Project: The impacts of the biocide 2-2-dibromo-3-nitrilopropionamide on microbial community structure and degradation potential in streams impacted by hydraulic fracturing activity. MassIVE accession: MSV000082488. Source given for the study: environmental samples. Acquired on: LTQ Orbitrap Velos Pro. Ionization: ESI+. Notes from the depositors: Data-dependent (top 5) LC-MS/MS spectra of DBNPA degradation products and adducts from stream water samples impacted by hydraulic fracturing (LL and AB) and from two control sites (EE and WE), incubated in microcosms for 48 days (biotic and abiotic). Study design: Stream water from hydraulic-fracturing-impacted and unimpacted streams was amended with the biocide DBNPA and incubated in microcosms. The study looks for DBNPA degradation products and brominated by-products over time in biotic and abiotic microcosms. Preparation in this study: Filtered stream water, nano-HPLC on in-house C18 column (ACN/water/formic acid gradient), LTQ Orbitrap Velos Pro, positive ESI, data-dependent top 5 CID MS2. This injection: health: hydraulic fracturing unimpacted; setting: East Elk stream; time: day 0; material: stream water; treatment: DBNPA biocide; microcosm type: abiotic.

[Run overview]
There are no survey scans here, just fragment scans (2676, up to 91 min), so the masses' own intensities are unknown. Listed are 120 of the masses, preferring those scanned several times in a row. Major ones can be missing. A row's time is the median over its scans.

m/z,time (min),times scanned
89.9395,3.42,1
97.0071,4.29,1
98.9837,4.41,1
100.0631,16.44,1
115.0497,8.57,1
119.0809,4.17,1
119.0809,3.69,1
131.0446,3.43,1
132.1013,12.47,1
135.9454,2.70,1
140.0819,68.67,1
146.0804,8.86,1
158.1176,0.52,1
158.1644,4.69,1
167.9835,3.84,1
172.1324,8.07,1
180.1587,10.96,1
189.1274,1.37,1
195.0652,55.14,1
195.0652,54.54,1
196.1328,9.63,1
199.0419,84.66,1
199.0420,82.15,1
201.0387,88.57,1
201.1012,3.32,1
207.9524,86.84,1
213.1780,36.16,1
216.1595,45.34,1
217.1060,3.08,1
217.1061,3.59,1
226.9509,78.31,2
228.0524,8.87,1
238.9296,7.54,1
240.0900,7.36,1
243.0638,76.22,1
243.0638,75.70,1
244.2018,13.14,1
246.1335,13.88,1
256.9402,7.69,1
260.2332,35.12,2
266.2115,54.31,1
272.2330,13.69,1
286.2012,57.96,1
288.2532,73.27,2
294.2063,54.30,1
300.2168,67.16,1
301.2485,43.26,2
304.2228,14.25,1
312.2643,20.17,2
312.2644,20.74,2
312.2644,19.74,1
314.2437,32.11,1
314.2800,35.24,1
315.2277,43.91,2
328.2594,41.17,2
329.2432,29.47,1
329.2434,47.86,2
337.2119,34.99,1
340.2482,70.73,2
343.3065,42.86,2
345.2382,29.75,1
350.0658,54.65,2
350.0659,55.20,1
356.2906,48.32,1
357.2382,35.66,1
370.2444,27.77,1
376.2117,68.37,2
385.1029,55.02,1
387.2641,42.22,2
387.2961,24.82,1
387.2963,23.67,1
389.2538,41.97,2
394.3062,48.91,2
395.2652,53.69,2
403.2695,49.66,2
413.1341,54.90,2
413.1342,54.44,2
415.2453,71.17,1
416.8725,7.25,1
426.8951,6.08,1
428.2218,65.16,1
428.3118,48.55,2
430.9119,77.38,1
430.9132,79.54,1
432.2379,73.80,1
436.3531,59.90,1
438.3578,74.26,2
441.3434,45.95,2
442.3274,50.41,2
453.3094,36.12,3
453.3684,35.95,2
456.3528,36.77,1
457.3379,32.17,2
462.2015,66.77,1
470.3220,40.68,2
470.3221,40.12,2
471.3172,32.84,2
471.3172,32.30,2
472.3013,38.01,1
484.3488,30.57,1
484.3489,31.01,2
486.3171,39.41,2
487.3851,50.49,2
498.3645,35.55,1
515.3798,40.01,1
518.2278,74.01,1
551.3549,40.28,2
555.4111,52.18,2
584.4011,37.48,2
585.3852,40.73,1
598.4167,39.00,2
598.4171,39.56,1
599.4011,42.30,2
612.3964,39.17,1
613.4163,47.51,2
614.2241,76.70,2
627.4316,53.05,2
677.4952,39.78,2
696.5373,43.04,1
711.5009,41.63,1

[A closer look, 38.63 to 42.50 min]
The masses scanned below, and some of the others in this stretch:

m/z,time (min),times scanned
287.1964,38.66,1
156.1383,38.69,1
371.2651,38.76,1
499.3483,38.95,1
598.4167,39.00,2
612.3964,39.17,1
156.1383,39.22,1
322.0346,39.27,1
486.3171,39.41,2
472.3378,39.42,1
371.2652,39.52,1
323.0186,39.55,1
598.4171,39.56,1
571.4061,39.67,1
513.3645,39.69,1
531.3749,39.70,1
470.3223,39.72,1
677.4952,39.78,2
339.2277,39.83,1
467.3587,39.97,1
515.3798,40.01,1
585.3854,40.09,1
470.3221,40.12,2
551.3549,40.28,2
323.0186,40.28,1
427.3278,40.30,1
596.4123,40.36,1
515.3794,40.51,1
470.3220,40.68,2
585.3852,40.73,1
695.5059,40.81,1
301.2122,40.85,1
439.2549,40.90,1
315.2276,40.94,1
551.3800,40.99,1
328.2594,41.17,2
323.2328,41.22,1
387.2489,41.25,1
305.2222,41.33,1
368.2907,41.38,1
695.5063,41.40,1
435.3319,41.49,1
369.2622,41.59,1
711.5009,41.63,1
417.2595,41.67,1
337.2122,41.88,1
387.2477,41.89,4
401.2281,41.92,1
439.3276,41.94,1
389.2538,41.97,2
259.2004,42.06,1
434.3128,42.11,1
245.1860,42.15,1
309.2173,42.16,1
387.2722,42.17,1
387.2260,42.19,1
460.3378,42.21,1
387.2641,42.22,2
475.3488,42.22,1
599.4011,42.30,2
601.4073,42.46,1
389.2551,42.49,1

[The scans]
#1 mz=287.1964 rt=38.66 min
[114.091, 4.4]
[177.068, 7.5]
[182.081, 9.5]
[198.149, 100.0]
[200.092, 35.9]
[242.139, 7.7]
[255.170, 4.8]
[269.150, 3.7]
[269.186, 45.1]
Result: Likely formula C14H26N2O4 ([M+H]+, ion C14H27N2O4+).
Peak formulas, by exact mass:
- m/z 269.186 C14H25N2O3+ (H2O lost)
- m/z 255.170 C13H23N2O3+ (CH4O lost)
- m/z 242.139 C12H20NO4+ (C2H7N lost)
- m/z 200.092 C9H14NO4+ (C5H13N lost)
- m/z 198.149 C11H20NO2+ (C3H7NO2 lost)
- m/z 114.091 C6H12NO+

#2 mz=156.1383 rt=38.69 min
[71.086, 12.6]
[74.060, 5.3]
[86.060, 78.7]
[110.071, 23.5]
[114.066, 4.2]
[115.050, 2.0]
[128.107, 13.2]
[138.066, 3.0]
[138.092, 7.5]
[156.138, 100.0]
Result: Precursor loses C2H4 to 128.107. Small ions: 86.060 C4H8NO+, 74.060 C3H8NO+, 71.086 C5H11+. Formula candidates: C9H18NO+ 0.24. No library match.

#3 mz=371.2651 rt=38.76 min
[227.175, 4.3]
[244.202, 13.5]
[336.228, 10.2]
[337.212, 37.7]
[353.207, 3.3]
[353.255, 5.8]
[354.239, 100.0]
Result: Tentatively N'-[6-[(6-amino-6-oxohexanoyl)amino]hexyl]hexanediamide, NC(=O)CCCCC(=O)NCCCCCCNC(=O)CCCCC(N)=O or a related isomer (C18H34N4O4, [M+H]+).
Peak formulas, by exact mass:
- m/z 354.239 C18H32N3O4+ (NH3 lost)
- m/z 353.255 C18H33N4O3+ (H2O lost)
- m/z 336.228 C18H30N3O3+ (H2O + NH3 lost)
- m/z 244.202 C12H26N3O2+
- m/z 227.175 C12H23N2O2+
Candidates for C18H34N4O4 [M+H]+, with the chance of each:
- N'-[6-[(6-amino-6-oxohexanoyl)amino]hexyl]hexanediamide, NC(=O)CCCCC(=O)NCCCCCCNC(=O)CCCCC(N)=O 23%
- none of these 77%

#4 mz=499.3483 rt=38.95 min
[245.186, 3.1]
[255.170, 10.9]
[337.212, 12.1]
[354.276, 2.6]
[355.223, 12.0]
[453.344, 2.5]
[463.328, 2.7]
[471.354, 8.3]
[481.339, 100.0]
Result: Precursor loses H2O to 481.339. Formula candidates: C25H47N4O6+ 0.60; C23H52N2O7P+ 0.09. Top candidate: [M+H]+ of C25H46N4O6. Assuming C25H47N4O6+: assigned ions: 481.339 C25H45N4O5+, 471.354 C24H47N4O5+, 355.223 C18H31N2O5+, 337.212 C18H29N2O4+, 255.170 C13H23N2O3+. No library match.

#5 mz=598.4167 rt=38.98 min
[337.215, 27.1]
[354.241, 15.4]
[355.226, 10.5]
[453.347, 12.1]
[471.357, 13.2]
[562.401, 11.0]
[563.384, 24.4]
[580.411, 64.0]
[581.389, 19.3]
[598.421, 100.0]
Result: Likely formula C30H55N5O7 ([M+H]+, ion C30H56N5O7+). Class: Fatty Acyls.
Peak formulas, by exact mass:
- m/z 598.421 C30H56N5O7+ precursor
- m/z 581.389 C30H53N4O7+ (NH3 lost)
- m/z 563.384 C30H51N4O6+ (H2O + NH3 lost)
- m/z 453.347 C29H45N2O2+
- m/z 354.241 C20H34O5+•
- m/z 337.215 C18H29N2O4+

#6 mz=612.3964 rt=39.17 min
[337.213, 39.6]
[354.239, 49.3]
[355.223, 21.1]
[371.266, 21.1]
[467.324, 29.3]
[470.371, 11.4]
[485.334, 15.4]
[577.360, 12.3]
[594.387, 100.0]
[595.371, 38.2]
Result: Precursor loses NH3 to 595.371, H2O to 594.387, H2O + NH3 to 577.360. Formula candidates: C35H54N3O6+ 0.17. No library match.

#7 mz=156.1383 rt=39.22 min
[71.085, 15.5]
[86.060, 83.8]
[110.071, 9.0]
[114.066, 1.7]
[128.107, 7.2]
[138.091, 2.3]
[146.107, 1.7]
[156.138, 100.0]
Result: Likely formula C9H17NO ([M+H]+, ion C9H18NO+).
Peak formulas, by exact mass:
- m/z 156.138 C9H18NO+ precursor
- m/z 128.107 C7H14NO+ (C2H4 lost)
- m/z 86.060 C4H8NO+ (C5H10 lost)
- m/z 71.085 C5H11+ (C4H7NO lost)
Candidates for C9H17NO [M+H]+, with the chance of each:
- N-(2-methylbutyl)cyclopropanecarboxamide, CCC(C)CNC(=O)C1CC1 13%
- N-(2-methylbutyl)but-2-enamide, CC=CC(=O)NCC(C)CC 13%
- none of these 74%

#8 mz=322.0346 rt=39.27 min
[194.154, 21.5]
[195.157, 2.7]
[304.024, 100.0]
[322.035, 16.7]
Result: Precursor loses H2O to 304.024. Formula candidates: C9H12N3O8S+ 0.14. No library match.

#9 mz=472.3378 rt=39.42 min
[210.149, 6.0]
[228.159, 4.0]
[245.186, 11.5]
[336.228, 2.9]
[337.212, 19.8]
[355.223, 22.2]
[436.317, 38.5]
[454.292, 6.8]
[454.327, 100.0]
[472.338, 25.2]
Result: Likely formula C24H45N3O6 ([M+H]+, ion C24H46N3O6+).
Peak formulas, by exact mass:
- m/z 472.338 C24H46N3O6+ precursor
- m/z 454.327 C24H44N3O5+ (H2O lost)
- m/z 436.317 C24H42N3O4+ (2 H2O lost)
- m/z 355.223 C18H31N2O5+
- m/z 245.186 C12H25N2O3+
- m/z 210.149 C12H20NO2+

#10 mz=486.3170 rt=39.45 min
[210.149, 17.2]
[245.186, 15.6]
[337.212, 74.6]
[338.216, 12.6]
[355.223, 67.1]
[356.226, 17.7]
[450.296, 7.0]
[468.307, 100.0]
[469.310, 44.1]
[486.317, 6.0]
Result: Likely formula C24H43N3O7 ([M+H]+, ion C24H44N3O7+).
Peak formulas, by exact mass:
- m/z 486.317 C24H44N3O7+ precursor
- m/z 468.307 C24H42N3O6+ (H2O lost)
- m/z 450.296 C24H40N3O5+ (2 H2O lost)
- m/z 355.223 C18H31N2O5+
- m/z 337.212 C18H29N2O4+
- m/z 245.186 C12H25N2O3+
- m/z 210.149 C12H20NO2+
Candidates for C24H43N3O7 [M+H]+, with the chance of each:
- O=C(O)CCCCCNC(=O)CCCCCNC(=O)CCCCCNC(=O)CCCCC(=O)O 37%
- none of these 63%

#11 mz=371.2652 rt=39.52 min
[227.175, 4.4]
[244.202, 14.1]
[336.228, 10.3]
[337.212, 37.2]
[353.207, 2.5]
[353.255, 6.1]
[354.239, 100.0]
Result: Tentatively N'-[6-[(6-amino-6-oxohexanoyl)amino]hexyl]hexanediamide, NC(=O)CCCCC(=O)NCCCCCCNC(=O)CCCCC(N)=O or a related isomer (C18H34N4O4, [M+H]+).
Peak formulas, by exact mass:
- m/z 354.239 C18H32N3O4+ (NH3 lost)
- m/z 353.255 C18H33N4O3+ (H2O lost)
- m/z 336.228 C18H30N3O3+ (H2O + NH3 lost)
- m/z 244.202 C12H26N3O2+
- m/z 227.175 C12H23N2O2+
Candidates for C18H34N4O4 [M+H]+, with the chance of each:
- N'-[6-[(6-amino-6-oxohexanoyl)amino]hexyl]hexanediamide, NC(=O)CCCCC(=O)NCCCCCCNC(=O)CCCCC(N)=O 23%
- none of these 77%

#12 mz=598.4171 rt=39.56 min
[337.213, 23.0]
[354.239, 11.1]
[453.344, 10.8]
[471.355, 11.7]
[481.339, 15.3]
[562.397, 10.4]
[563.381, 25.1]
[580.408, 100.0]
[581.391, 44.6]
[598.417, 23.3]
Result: Likely formula C30H55N5O7 ([M+H]+, ion C30H56N5O7+).
Peak formulas, by exact mass:
- m/z 598.417 C30H56N5O7+ precursor
- m/z 581.391 C30H53N4O7+ (NH3 lost)
- m/z 580.408 C30H54N5O6+ (H2O lost)
- m/z 563.381 C30H51N4O6+ (H2O + NH3 lost)
- m/z 562.397 C30H52N5O5+ (2 H2O lost)
- m/z 481.339 C25H45N4O5+
- m/z 471.355 C24H47N4O5+
- m/z 453.344 C24H45N4O4+
- m/z 354.239 C18H32N3O4+
- m/z 337.213 C18H29N2O4+

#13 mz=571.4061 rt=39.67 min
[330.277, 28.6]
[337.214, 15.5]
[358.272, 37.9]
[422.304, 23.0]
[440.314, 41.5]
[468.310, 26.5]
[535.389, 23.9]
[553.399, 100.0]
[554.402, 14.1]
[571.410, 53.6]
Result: Formula candidates: C29H55N4O7+ 0.35. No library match.

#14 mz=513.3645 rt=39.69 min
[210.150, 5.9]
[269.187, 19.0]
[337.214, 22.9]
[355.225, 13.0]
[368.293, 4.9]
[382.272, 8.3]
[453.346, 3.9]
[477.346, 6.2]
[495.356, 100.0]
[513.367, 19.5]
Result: Precursor loses H2O to 495.356. Formula candidates: C29H50N2NaO4+ 0.88; C26H49N4O6+ 0.11. Top candidate: [M+Na]+ of C29H50N2O4. Assuming C29H50N2NaO4+: assigned ions: 495.356 C29H48N2NaO3+, 382.272 C23H37NNaO2+, 355.225 C21H32NaO3+, 210.150 C12H20NO2+. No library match.

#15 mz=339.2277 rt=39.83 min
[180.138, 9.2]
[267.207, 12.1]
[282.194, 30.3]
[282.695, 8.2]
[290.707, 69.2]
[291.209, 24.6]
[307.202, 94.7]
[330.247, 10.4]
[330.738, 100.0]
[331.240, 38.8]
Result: Precursor loses CH4O to 307.202. No confident formula. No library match.

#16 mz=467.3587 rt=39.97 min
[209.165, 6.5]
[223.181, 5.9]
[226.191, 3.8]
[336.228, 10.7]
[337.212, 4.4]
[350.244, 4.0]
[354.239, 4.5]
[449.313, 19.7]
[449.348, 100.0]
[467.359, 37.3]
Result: Likely formula C25H46N4O4 ([M+H]+, ion C25H47N4O4+). Class: Lactams.
Peak formulas, by exact mass:
- m/z 467.359 C25H47N4O4+ precursor
- m/z 449.348 C25H45N4O3+ (H2O lost)
- m/z 354.239 C18H32N3O4+
- m/z 337.212 C18H29N2O4+
- m/z 336.228 C18H30N3O3+
- m/z 223.181 C13H23N2O+
- m/z 209.165 C12H21N2O+
Candidates for C25H46N4O4 [M+H]+, with the chance of each:
- O=C1CCCCCC(=O)NCCCCCCNC(=O)CCCCC(=O)NCCCCCCN1 (in silico) 7%
- O=C1CCCCC(=O)NCCCCCCNC(=O)CCCCC(=O)NCCCCCCCN1 (in silico) 3%
- none of these 90%

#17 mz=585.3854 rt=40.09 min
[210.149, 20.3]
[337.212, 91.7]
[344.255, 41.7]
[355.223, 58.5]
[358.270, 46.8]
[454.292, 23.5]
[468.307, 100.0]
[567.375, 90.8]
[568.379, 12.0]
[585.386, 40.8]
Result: Tentative composition C32H54N2NaO6+.
Peak formulas, by exact mass:
- m/z 585.386 C32H54N2NaO6+ precursor
- m/z 567.375 C32H52N2NaO5+ (H2O lost)
- m/z 468.307 C27H43NNaO4+
- m/z 454.292 C26H41NNaO4+
- m/z 358.270 C21H37NNaO2+
- m/z 344.255 C20H35NNaO2+
- m/z 210.149 C12H20NO2+

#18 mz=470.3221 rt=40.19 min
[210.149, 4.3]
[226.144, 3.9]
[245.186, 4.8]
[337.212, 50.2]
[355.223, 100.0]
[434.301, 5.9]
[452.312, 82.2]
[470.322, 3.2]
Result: Likely formula C24H43N3O6 ([M+H]+, ion C24H44N3O6+).
Peak formulas, by exact mass:
- m/z 470.322 C24H44N3O6+ precursor
- m/z 452.312 C24H42N3O5+ (H2O lost)
- m/z 434.301 C24H40N3O4+ (2 H2O lost)
- m/z 355.223 C18H31N2O5+
- m/z 337.212 C18H29N2O4+
- m/z 245.186 C12H25N2O3+
- m/z 210.149 C12H20NO2+

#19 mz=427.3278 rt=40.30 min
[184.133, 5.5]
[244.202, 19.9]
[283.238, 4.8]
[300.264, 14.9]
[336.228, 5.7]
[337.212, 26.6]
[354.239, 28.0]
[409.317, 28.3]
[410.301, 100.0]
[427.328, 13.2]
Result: Likely formula C22H42N4O4 ([M+H]+, ion C22H43N4O4+).
Peak formulas, by exact mass:
- m/z 427.328 C22H43N4O4+ precursor
- m/z 410.301 C22H40N3O4+ (NH3 lost)
- m/z 409.317 C22H41N4O3+ (H2O lost)
- m/z 354.239 C18H32N3O4+ (C4H11N lost)
- m/z 300.264 C16H34N3O2+
- m/z 283.238 C16H31N2O2+
- m/z 244.202 C12H26N3O2+
- m/z 184.133 C10H18NO2+

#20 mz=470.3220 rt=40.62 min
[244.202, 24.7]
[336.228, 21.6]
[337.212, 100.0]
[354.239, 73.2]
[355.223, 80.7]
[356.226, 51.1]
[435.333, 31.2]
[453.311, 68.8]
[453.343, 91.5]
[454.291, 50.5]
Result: Likely formula C24H43N3O6 ([M+H]+, ion C24H44N3O6+). This scan alone may not settle the call.
Peak formulas, by exact mass:
- m/z 454.291 C23H40N3O6+ (CH4 lost)
- m/z 355.223 C18H31N2O5+
- m/z 354.239 C18H32N3O4+
- m/z 337.212 C18H29N2O4+
- m/z 336.228 C18H30N3O3+
- m/z 244.202 C12H26N3O2+

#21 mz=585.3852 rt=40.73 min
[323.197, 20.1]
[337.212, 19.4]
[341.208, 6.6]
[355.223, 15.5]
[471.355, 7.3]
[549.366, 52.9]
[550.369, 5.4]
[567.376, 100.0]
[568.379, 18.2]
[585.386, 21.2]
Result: Precursor loses H2O to 567.376, 2 H2O to 549.366. No confident formula. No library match.

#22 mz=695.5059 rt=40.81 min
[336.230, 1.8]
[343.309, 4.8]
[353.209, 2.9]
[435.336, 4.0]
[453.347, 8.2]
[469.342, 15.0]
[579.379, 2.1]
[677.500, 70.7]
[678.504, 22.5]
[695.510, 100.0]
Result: Tentative composition C36H67N6O7+.
Peak formulas, by exact mass:
- m/z 695.510 C36H67N6O7+ precursor
- m/z 677.500 C36H65N6O6+ (H2O lost)
- m/z 469.342 C24H45N4O5+
- m/z 453.347 C24H45N4O4+
- m/z 435.336 C24H43N4O3+

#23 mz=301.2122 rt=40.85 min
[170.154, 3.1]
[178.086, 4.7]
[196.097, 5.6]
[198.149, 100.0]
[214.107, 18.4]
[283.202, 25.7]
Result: Likely formula C15H28N2O4 ([M+H]+, ion C15H29N2O4+).
Peak formulas, by exact mass:
- m/z 283.202 C15H27N2O3+ (H2O lost)
- m/z 214.107 C10H16NO4+ (C5H13N lost)
- m/z 198.149 C11H20NO2+

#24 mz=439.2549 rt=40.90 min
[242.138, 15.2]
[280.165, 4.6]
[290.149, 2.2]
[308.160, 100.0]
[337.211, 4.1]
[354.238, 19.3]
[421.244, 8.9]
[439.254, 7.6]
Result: Ion formula C21H35N4O6+; adduct and structure open.
Peak formulas, by exact mass:
- m/z 439.254 C21H35N4O6+ precursor
- m/z 421.244 C21H33N4O5+ (H2O lost)
- m/z 354.238 C18H32N3O4+ (C3H3NO2 lost)
- m/z 337.211 C18H29N2O4+
- m/z 308.160 C15H22N3O4+
- m/z 280.165 C14H22N3O3+
- m/z 242.138 C12H20NO4+

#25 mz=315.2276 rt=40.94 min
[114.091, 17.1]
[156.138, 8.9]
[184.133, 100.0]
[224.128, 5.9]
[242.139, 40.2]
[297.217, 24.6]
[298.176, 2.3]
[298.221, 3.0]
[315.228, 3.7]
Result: Likely formula C16H30N2O4 ([M+H]+, ion C16H31N2O4+).
Peak formulas, by exact mass:
- m/z 315.228 C16H31N2O4+ precursor
- m/z 297.217 C16H29N2O3+ (H2O lost)
- m/z 242.139 C12H20NO4+ (C4H11N lost)
- m/z 184.133 C10H18NO2+
- m/z 156.138 C9H18NO+
- m/z 114.091 C6H12NO+
Candidates for C16H30N2O4 [M+H]+, with the chance of each:
- CCCCNC(=O)CCCCC(=O)NCCCCCC(=O)O (in silico) 21%
- none of these 79%

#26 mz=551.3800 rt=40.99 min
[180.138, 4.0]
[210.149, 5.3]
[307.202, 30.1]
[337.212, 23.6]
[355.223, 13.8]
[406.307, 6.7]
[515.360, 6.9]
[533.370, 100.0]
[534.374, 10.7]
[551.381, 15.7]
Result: Precursor loses H2O to 533.370. Formula candidates: C29H51N4O6+ 0.63. Top candidate: [M+H]+ of C29H50N4O6. Assuming C29H51N4O6+: fragment formulas: 533.370 C29H49N4O5+, 515.360 C29H47N4O4+, 406.307 C23H40N3O3+, 355.223 C18H31N2O5+, 337.212 C18H29N2O4+, 307.202 C17H27N2O3+, 210.149 C12H20NO2+, 180.138 C11H18NO+. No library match.

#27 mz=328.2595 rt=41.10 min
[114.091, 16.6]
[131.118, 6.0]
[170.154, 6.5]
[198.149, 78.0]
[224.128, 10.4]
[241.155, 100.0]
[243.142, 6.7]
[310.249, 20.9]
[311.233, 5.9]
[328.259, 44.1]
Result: Likely formula C17H33N3O3 ([M+H]+, ion C17H34N3O3+).
Peak formulas, by exact mass:
- m/z 328.259 C17H34N3O3+ precursor
- m/z 311.233 C17H31N2O3+ (NH3 lost)
- m/z 310.249 C17H32N3O2+ (H2O lost)
- m/z 241.155 C12H21N2O3+ (C5H13N lost)
- m/z 198.149 C11H20NO2+
- m/z 170.154 C10H20NO+
- m/z 131.118 C6H15N2O+
- m/z 114.091 C6H12NO+

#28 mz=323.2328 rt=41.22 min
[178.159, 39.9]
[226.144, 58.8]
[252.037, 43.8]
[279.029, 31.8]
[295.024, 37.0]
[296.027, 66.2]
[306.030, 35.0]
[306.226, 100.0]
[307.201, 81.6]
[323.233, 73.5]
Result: No confident formula. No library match.

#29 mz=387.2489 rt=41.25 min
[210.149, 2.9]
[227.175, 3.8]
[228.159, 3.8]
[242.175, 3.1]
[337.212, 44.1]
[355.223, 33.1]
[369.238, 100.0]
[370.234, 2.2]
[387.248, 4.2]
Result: Likely formula C19H34N2O6 ([M+H]+, ion C19H35N2O6+).
Peak formulas, by exact mass:
- m/z 387.248 C19H35N2O6+ precursor
- m/z 369.238 C19H33N2O5+ (H2O lost)
- m/z 355.223 C18H31N2O5+ (CH4O lost)
- m/z 337.212 C18H29N2O4+
Candidates for C19H34N2O6 [M+H]+, with the chance of each:
- COC(=O)CCCCC(=O)NCCCCCCNC(=O)CCCCC(=O)O (in silico) 14%
- none of these 86%

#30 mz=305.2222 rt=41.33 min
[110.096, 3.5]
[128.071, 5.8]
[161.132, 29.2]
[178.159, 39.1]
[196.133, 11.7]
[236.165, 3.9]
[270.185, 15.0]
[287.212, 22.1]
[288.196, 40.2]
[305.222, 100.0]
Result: Likely formula C18H28N2O2 ([M+H]+, ion C18H29N2O2+).
Peak formulas, by exact mass:
- m/z 305.222 C18H29N2O2+ precursor
- m/z 288.196 C18H26NO2+ (NH3 lost)
- m/z 287.212 C18H27N2O+ (H2O lost)
- m/z 270.185 C18H24NO+ (H2O + NH3 lost)
- m/z 236.165 C14H22NO2+ (C4H7N lost)
- m/z 196.133 C11H18NO2+
- m/z 178.159 C12H20N+
- m/z 161.132 C12H17+
- m/z 128.071 C6H10NO2+
- m/z 110.096 C7H12N+

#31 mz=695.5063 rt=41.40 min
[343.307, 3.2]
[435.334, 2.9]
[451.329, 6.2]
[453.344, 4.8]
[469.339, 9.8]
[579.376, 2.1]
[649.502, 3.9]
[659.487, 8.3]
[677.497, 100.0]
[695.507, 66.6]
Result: Tentative composition C36H67N6O7+.
Peak formulas, by exact mass:
- m/z 695.507 C36H67N6O7+ precursor
- m/z 677.497 C36H65N6O6+ (H2O lost)
- m/z 659.487 C36H63N6O5+ (2 H2O lost)
- m/z 469.339 C24H45N4O5+
- m/z 453.344 C24H45N4O4+
- m/z 451.329 C24H43N4O4+

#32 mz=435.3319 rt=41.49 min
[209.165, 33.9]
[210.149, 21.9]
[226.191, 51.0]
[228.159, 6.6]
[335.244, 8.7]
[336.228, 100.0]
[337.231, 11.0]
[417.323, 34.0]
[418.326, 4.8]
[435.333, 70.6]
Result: Ion formula C24H43N4O3+; adduct and structure open. Another ion of the same compound would help confirm this.
Peak formulas, by exact mass:
- m/z 435.333 C24H43N4O3+ precursor
- m/z 417.323 C24H41N4O2+ (H2O lost)
- m/z 336.228 C18H30N3O3+ (C6H13N lost)
- m/z 335.244 C18H31N4O2+
- m/z 228.159 C12H22NO3+
- m/z 226.191 C12H24N3O+
- m/z 210.149 C12H20NO2+
- m/z 209.165 C12H21N2O+

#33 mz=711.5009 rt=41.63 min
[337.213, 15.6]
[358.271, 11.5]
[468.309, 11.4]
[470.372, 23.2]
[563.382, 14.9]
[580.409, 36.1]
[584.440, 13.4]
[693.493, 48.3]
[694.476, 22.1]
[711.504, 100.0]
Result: Likely formula C36H66N6O8 ([M+H]+, ion C36H67N6O8+).
Peak formulas, by exact mass:
- m/z 711.504 C36H67N6O8+ precursor
- m/z 694.476 C36H64N5O8+ (NH3 lost)
- m/z 693.493 C36H65N6O7+ (H2O lost)
- m/z 468.309 C24H42N3O6+
- m/z 358.271 C18H36N3O4+

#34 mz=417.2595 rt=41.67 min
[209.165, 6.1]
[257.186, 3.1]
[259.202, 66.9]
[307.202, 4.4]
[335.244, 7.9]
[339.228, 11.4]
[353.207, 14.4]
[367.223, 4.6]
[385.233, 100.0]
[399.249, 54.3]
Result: Tentative composition C20H37N2O7+.
Peak formulas, by exact mass:
- m/z 399.249 C20H35N2O6+ (H2O lost)
- m/z 385.233 C19H33N2O6+ (CH4O lost)
- m/z 367.223 C19H31N2O5+
- m/z 353.207 C18H29N2O5+
- m/z 339.228 C18H31N2O4+ (C2H6O3 lost)
- m/z 335.244 C17H35O6+ (C3H2N2O lost)
- m/z 307.202 C17H27N2O3+
- m/z 259.202 C13H27N2O3+
- m/z 209.165 C12H21N2O+

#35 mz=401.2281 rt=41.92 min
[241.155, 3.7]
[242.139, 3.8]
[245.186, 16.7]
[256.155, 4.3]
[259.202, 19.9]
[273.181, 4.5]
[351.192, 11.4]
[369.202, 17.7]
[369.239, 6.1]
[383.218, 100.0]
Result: Likely formula C19H32N2O7 ([M+H]+, ion C19H33N2O7+).
Peak formulas, by exact mass:
- m/z 383.218 C19H31N2O6+ (H2O lost)
- m/z 369.202 C18H29N2O6+ (CH4O lost)
- m/z 351.192 C18H27N2O5+
- m/z 273.181 C13H25N2O4+
- m/z 259.202 C13H27N2O3+
- m/z 256.155 C13H22NO4+
- m/z 245.186 C12H25N2O3+

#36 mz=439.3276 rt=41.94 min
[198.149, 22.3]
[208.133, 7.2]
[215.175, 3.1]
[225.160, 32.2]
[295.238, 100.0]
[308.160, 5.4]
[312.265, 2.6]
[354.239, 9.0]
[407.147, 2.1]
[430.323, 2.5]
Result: Ion formula C23H43N4O4+; adduct and structure open.
Peak formulas, by exact mass:
- m/z 354.239 C18H32N3O4+ (C5H11N lost)
- m/z 295.238 C17H31N2O2+
- m/z 225.160 C12H21N2O2+
- m/z 208.133 C12H18NO2+
- m/z 198.149 C11H20NO2+

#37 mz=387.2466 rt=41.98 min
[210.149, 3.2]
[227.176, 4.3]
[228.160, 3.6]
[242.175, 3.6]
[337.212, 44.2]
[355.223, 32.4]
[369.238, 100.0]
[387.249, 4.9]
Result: Likely formula C19H34N2O6 ([M+H]+, ion C19H35N2O6+).
Peak formulas, by exact mass:
- m/z 387.249 C19H35N2O6+ precursor
- m/z 369.238 C19H33N2O5+ (H2O lost)
- m/z 355.223 C18H31N2O5+ (CH4O lost)
- m/z 337.212 C18H29N2O4+
- m/z 227.176 C12H23N2O2+
Candidates for C19H34N2O6 [M+H]+, with the chance of each:
- COC(=O)CCCCC(=O)NCCCCCCNC(=O)CCCCC(=O)O (in silico) 14%
- none of these 86%

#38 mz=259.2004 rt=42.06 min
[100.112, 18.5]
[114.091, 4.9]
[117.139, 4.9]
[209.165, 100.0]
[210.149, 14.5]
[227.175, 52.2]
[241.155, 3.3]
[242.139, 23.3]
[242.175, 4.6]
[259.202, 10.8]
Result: Likely formula C13H26N2O3 ([M+H]+, ion C13H27N2O3+). Class: Fatty Acyls.
Peak formulas, by exact mass:
- m/z 259.202 C13H27N2O3+ precursor
- m/z 242.175 C13H24NO3+ (NH3 lost)
- m/z 227.175 C12H23N2O2+ (CH4O lost)
- m/z 210.149 C12H20NO2+
- m/z 209.165 C12H21N2O+
- m/z 117.139 C6H17N2+
- m/z 114.091 C6H12NO+
- m/z 100.112 C6H14N+
Candidates for C13H26N2O3 [M+H]+, with the chance of each:
- methyl 6-(6-aminohexylamino)-6-oxohexanoate, COC(=O)CCCCC(=O)NCCCCCCN 47%
- 7-(6-aminohexylamino)-7-oxoheptanoic acid, NCCCCCCNC(=O)CCCCCC(=O)O 9%
- none of these 44%

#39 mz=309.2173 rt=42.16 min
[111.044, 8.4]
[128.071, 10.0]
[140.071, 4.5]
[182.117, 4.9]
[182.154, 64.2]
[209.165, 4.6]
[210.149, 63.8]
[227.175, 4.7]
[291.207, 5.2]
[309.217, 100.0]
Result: Likely formula C17H28N2O3 ([M+H]+, ion C17H29N2O3+).
Peak formulas, by exact mass:
- m/z 309.217 C17H29N2O3+ precursor
- m/z 291.207 C17H27N2O2+ (H2O lost)
- m/z 227.175 C12H23N2O2+ (C5H6O lost)
- m/z 210.149 C12H20NO2+ (C5H9NO lost)
- m/z 209.165 C12H21N2O+
- m/z 182.154 C11H20NO+
- m/z 182.117 C10H16NO2+
- m/z 140.071 C7H10NO2+
- m/z 128.071 C6H10NO2+
- m/z 111.044 C6H7O2+

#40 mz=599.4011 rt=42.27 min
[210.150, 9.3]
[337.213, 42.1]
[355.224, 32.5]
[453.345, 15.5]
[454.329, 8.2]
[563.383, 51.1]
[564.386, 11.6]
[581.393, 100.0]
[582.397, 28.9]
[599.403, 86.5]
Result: Likely formula C30H54N4O8 ([M+H]+, ion C30H55N4O8+).
Peak formulas, by exact mass:
- m/z 599.403 C30H55N4O8+ precursor
- m/z 581.393 C30H53N4O7+ (H2O lost)
- m/z 563.383 C30H51N4O6+ (2 H2O lost)
- m/z 453.345 C24H45N4O4+
- m/z 355.224 C18H31N2O5+
- m/z 337.213 C18H29N2O4+
- m/z 210.150 C12H20NO2+
Candidates for C30H54N4O8 [M+H]+, with the chance of each:
- O=C(O)CCCCC(=O)NCCCCCCNC(=O)CCCCC(=O)NCCCCCCNC(=O)CCCCC(=O)O (in silico) 13%
- O=C(O)CCCCCNC(=O)CCCCCNC(=O)CCCCCNC(=O)CCCCCNC(=O)CCCCC(=O)O 5%
- O=C(O)CCCCCNC(=O)CCCCCNC(=O)CCCCC(=O)NCCCCCC(=O)NCCCCCC(=O)O 3%
- none of these 79%

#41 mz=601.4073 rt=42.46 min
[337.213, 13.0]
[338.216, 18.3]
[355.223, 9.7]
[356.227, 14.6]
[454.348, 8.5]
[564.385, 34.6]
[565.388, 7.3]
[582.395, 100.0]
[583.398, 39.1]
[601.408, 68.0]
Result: Tentative composition C30H55N4O8+. The selected precursor is its M+2 isotope peak.

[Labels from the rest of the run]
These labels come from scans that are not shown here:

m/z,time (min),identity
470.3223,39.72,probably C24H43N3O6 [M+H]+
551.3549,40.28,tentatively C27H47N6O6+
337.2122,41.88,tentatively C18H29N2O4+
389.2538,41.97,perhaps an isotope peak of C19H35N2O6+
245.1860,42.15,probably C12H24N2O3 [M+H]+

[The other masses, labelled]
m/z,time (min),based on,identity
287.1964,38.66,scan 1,probably C14H26N2O4 [M+H]+
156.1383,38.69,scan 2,unknown
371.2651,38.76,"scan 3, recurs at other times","tentatively N'-[6-[(6-amino-6-oxohexanoyl)amino]hexyl]hexanediamide or an isomer, C18H34N4O4 [M+H]+, usually a lab contaminant (perhaps background, or a peak's tail)"
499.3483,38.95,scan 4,unknown
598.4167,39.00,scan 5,probably C30H55N5O7 [M+H]+
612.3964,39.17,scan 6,unknown
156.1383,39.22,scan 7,probably C9H17NO [M+H]+
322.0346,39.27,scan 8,unknown
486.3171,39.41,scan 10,probably C24H43N3O7 [M+H]+
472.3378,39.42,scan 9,probably C24H45N3O6 [M+H]+
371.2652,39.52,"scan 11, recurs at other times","tentatively N'-[6-[(6-amino-6-oxohexanoyl)amino]hexyl]hexanediamide or an isomer, C18H34N4O4 [M+H]+, usually a lab contaminant (perhaps background, or a peak's tail)"
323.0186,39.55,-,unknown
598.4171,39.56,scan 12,probably C30H55N5O7 [M+H]+
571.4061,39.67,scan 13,unknown
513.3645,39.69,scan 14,unknown
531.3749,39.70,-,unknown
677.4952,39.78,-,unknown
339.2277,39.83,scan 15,unknown
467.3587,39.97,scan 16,probably C25H46N4O4 [M+H]+
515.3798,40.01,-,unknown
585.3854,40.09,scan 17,tentatively C32H54N2NaO6+
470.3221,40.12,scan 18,probably C24H43N3O6 [M+H]+
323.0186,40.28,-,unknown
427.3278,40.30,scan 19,probably C22H42N4O4 [M+H]+
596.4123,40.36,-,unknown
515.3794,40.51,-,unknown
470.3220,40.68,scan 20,probably C24H43N3O6 [M+H]+
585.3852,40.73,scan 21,unknown
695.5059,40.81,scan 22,tentatively C36H67N6O7+
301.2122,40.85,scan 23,probably C15H28N2O4 [M+H]+
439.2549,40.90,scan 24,C21H35N4O6+
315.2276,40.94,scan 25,probably C16H30N2O4 [M+H]+
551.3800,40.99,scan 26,unknown
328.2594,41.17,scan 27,probably C17H33N3O3 [M+H]+
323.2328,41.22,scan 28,unknown
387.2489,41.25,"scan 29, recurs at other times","probably C19H34N2O6 [M+H]+ (perhaps background, or a peak's tail)"
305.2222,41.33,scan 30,probably C18H28N2O2 [M+H]+
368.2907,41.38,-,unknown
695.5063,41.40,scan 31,tentatively C36H67N6O7+
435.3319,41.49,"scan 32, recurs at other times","probably C24H43N4O3+ (perhaps background, or a peak's tail)"
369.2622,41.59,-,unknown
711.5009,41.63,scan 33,probably C36H66N6O8 [M+H]+
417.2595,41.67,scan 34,tentatively C20H37N2O7+
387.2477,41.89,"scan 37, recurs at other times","probably C19H34N2O6 [M+H]+ (perhaps background, or a peak's tail)"
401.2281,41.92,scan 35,probably C19H32N2O7 [M+H]+
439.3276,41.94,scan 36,C23H43N4O4+
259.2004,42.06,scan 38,probably C13H26N2O3 [M+H]+
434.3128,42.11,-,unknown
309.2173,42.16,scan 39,probably C17H28N2O3 [M+H]+
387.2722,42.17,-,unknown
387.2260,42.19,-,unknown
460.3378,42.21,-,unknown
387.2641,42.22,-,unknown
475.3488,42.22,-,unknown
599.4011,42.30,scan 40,probably C30H54N4O8 [M+H]+
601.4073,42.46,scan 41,perhaps an isotope peak of C30H55N4O8+
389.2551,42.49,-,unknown